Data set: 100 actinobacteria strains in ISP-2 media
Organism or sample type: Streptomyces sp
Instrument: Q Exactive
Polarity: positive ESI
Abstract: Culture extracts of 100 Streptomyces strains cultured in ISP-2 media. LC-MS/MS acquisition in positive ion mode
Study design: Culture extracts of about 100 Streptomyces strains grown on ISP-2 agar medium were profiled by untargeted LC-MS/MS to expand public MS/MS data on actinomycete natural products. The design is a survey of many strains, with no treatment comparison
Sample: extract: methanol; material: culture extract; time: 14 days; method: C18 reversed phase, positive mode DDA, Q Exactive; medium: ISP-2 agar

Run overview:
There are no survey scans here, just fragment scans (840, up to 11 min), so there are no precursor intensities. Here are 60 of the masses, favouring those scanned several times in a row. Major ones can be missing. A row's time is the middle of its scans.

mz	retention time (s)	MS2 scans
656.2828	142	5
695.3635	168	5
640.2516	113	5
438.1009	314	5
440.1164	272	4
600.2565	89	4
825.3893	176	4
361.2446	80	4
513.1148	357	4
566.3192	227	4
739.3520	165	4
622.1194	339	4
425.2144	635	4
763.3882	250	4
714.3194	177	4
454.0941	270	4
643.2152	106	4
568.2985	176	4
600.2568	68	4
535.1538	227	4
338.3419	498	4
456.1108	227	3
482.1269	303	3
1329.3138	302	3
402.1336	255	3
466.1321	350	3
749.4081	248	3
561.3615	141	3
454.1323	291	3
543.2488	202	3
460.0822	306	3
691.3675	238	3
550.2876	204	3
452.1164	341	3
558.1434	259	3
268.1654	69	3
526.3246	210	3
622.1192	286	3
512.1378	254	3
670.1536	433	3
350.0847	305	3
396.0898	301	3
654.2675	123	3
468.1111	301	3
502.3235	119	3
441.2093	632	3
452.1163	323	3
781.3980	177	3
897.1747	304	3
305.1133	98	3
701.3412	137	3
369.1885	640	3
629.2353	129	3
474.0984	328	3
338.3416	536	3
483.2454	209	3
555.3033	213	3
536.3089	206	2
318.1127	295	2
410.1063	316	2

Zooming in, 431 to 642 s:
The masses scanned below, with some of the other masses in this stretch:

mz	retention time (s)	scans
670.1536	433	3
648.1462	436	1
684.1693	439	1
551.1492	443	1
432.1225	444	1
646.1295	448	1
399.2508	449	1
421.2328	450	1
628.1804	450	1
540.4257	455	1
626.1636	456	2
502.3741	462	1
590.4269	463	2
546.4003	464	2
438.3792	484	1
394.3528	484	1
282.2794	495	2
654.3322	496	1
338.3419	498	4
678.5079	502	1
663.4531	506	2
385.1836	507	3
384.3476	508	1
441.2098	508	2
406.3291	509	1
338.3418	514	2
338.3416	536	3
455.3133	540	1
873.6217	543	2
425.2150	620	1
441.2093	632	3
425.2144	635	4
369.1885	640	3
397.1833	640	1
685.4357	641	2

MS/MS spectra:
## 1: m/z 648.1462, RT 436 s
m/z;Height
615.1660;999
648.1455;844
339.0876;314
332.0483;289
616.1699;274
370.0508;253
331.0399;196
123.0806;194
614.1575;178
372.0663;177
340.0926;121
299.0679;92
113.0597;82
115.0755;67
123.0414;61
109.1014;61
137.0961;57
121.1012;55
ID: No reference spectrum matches. No formula scored well. Losses from the precursor: H2S to 614.1575. Low-mass fragments fit 137.0961 C9H13O+, 123.0806 C8H11O+, 121.1012 C9H13+, 115.0755 C6H11O2+, 113.0597 C6H9O2+, 109.1014 C8H13+.

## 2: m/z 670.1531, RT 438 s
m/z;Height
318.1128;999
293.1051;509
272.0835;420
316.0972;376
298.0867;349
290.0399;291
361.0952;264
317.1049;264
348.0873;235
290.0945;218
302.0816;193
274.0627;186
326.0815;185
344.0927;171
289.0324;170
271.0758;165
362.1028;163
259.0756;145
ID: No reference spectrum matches. Candidate ion formulas, none certain: C28H33NO16P+ 0.15.

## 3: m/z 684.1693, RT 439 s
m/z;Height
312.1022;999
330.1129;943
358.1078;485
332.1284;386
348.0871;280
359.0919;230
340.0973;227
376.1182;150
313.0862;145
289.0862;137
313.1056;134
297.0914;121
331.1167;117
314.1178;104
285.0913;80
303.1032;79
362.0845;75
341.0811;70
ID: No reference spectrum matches. Candidate ion formulas, none certain: C30H35ClNO15+ 0.11.

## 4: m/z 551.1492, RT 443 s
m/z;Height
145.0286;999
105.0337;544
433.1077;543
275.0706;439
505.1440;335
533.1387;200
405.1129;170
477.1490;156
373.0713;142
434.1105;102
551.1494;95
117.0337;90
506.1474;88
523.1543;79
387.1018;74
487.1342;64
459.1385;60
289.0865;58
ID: C36H23O6+; most likely C36H22O6 as [M+H]+. No structure assigned. (p = 0.87).
Peaks:
  551.1494 precursor
  533.1387 C36H21O5+ (H2O lost)
  523.1543 C35H23O5+ (CO lost)
  505.1440 C35H21O4+ (CH2O2 lost)
  487.1342 C35H19O3+ (CH2O2 + H2O lost)
  477.1490 C34H21O3+ (C2H2O3 lost)
  459.1385 C34H19O2+ (C2H4O4 lost)
  433.1077 C28H17O5+
  405.1129 C27H17O4+
  387.1018 C27H15O3+
  373.0713 C22H13O6+
  289.0865 C19H13O3+
  275.0706 C18H11O3+
  145.0286 C9H5O2+
  117.0337 C8H5O+
  105.0337 C7H5O+

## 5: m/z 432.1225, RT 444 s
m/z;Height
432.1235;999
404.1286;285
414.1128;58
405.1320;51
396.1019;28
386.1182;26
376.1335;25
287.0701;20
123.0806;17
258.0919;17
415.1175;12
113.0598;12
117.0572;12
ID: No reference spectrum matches. Candidate ion formulas, none certain: C28H18NO4+ 0.27. Losses from the precursor: H2O to 414.1128, CO to 404.1286. Low-mass fragments fit 123.0806 C8H11O+.

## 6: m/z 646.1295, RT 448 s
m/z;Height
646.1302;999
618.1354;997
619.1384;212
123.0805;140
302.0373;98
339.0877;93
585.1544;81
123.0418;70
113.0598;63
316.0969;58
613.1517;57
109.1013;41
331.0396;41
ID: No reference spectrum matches. No formula scored well. Losses from the precursor: CO to 618.1354. Low-mass fragments fit 123.0805 C8H11O+, 113.0598 C6H9O2+.

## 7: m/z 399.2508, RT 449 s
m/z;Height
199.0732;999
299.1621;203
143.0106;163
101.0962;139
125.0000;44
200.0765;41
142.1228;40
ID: C18H39O7P, seen as [M+H]+. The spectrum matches Tri(butoxyethyl)phosphate, CCCCOCCOP(=O)(OCCOCCCC)OCCOCCCC (MSI level 2). Compound class: Organic acids and derivatives > Organic phosphoric acids and derivatives.
Peaks:
  299.1621 C12H28O6P+
  199.0732 C6H16O5P+
  143.0106 C2H8O5P+
  125.0000 C2H6O4P+

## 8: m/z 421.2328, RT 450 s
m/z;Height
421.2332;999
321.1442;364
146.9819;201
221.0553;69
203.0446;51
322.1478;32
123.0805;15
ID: Elutes with scan 7, and together they fit one molecule, C18H39O7P, as [M+H]+ there and [M+Na]+ here. The ion is then C18H39NaO7P+.
Possible structures for C18H39O7P [M+Na]+ (probability):
  17% Tri(butoxyethyl)phosphate, CCCCOCCOP(=O)(OCCOCCCC)OCCOCCCC
  83% something else
Peaks:
  421.2332 precursor
  321.1442 C12H27NaO6P+
  221.0553 C6H15NaO5P+
  203.0446 C6H13NaO4P+
  146.9819 C2H5NaO4P+
  123.0805 C8H11O+

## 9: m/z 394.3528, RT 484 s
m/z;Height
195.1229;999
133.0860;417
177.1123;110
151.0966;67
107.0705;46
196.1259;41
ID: C21H48NO5+; most likely C21H44O5 as [M+NH4]+. No structure assigned. (p = 0.97). Likely class: Organooxygen compounds.
Possible structures for C21H44O5 [M+NH4]+ (probability):
  43% 2-[2-[2-(2-tridecoxyethoxy)ethoxy]ethoxy]ethanol, CCCCCCCCCCCCCOCCOCCOCCOCCO
  3% 2-[2-[2-(2-tridecan-7-yloxyethoxy)ethoxy]ethoxy]ethanol, CCCCCCC(CCCCCC)OCCOCCOCCOCCO
  3% CCCCCCCCCCCC(C)OCCOCCOCCOCCO (in silico)
  51% something else
Peaks:
  195.1229 C8H19O5+
  151.0966 C6H15O4+
  107.0705 C4H11O3+

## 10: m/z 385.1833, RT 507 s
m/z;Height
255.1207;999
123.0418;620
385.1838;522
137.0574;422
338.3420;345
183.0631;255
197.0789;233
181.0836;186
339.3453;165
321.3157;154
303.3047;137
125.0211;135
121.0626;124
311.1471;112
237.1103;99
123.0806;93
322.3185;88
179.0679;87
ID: C17H30NaO8+; most likely C17H30O8 as [M+Na]+. No structure assigned. (p = 0.91).
Peaks:
  385.1838 precursor
  311.1471 C14H24NaO6+ (C3H6O2 lost)
  255.1207 C11H20NaO5+
  237.1103 C11H18NaO4+
  197.0789 C8H14NaO4+
  183.0631 C7H12NaO4+
  181.0836 C8H14NaO3+
  179.0679 C8H12NaO3+
  137.0574 C6H10NaO2+
  125.0211 C4H6NaO3+
  123.0806 C8H11O+
  123.0418 C5H8NaO2+
  121.0626 C6H10NaO+

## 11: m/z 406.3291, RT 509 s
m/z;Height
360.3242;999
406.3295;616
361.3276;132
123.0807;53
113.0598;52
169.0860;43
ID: C23H45NNaO3+; most likely C23H45NO3 as [M+Na]+. No structure assigned. Another ion of the same compound would help confirm this. (p = 0.91).
Peaks:
  406.3295 precursor
  360.3242 C22H43NNaO+ (CH2O2 lost)
  169.0860 C9H13O3+
  123.0807 C8H11O+
  113.0598 C6H9O2+

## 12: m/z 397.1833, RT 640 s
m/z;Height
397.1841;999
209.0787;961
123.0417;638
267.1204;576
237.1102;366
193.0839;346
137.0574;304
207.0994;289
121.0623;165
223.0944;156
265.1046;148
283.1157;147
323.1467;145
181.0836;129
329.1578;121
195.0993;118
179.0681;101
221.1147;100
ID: C18H30NaO8+; most likely C18H30O8 as [M+Na]+. No structure assigned. (p = 0.94).
Peaks:
  397.1841 precursor
  329.1578 C14H26NaO7+ (C4H4O lost)
  323.1467 C15H24NaO6+ (C3H6O2 lost)
  283.1157 C12H20NaO6+
  267.1204 C12H20NaO5+
  265.1046 C12H18NaO5+
  237.1102 C11H18NaO4+
  223.0944 C10H16NaO4+
  221.1147 C11H18NaO3+
  209.0787 C9H14NaO4+
  207.0994 C10H16NaO3+
  195.0993 C9H16NaO3+
  193.0839 C9H14NaO3+
  181.0836 C8H14NaO3+
  179.0681 C8H12NaO3+
  137.0574 C6H10NaO2+
  123.0417 C5H8NaO2+
  121.0623 C6H10NaO+

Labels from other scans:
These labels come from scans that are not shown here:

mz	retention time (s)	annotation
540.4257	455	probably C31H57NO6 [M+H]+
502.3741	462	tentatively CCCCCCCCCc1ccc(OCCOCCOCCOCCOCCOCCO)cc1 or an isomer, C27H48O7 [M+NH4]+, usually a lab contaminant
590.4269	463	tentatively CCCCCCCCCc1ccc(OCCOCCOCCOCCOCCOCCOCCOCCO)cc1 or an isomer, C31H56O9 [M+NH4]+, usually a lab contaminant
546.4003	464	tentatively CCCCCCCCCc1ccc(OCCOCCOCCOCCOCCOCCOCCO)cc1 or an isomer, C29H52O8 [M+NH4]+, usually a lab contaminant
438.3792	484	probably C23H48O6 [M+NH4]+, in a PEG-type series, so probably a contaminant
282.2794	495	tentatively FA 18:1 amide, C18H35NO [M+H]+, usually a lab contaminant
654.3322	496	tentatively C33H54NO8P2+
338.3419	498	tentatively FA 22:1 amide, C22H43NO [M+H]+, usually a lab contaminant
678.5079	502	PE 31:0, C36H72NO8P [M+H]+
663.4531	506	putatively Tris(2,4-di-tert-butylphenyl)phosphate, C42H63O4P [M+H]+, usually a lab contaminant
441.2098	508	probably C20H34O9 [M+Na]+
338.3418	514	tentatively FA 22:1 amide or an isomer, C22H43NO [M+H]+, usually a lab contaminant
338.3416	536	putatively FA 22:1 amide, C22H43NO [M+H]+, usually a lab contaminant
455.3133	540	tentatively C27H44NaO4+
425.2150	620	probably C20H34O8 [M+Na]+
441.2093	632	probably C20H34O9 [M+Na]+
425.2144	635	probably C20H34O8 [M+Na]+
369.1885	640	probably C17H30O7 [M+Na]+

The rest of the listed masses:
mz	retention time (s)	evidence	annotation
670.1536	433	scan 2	unknown
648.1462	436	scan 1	unknown
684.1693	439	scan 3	unknown
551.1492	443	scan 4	probably C36H22O6 [M+H]+
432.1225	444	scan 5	unknown
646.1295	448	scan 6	unknown
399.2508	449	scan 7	putatively Tri(butoxyethyl)phosphate, C18H39O7P [M+H]+, usually a lab contaminant
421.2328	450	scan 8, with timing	probably [M+Na]+ of the molecule that gives 399.2508 (putatively Tri(butoxyethyl)phosphate), usually a lab contaminant
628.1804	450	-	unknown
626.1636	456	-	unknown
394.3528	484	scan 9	probably C21H44O5 [M+NH4]+, in a PEG-type series, so probably a contaminant
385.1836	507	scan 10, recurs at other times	probably C17H30O8 [M+Na]+ (perhaps background, or a peak's tail)
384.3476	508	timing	probably [M+H]+ of the molecule that gives 406.3291 (C23H45NO3)
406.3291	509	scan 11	probably C23H45NO3 [M+Na]+
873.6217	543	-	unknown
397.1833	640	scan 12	probably C18H30O8 [M+Na]+
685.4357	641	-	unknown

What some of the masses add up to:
- At 449 s, 2 masses probably come from one molecule, putatively Tri(butoxyethyl)phosphate (C18H39O7P), usually a lab contaminant: 399.2508 [M+H]+ and 421.2328 [M+Na]+.
- At 509 s, 2 masses probably come from one molecule, C23H45NO3: 406.3291 [M+Na]+ and 384.3476 [M+H]+.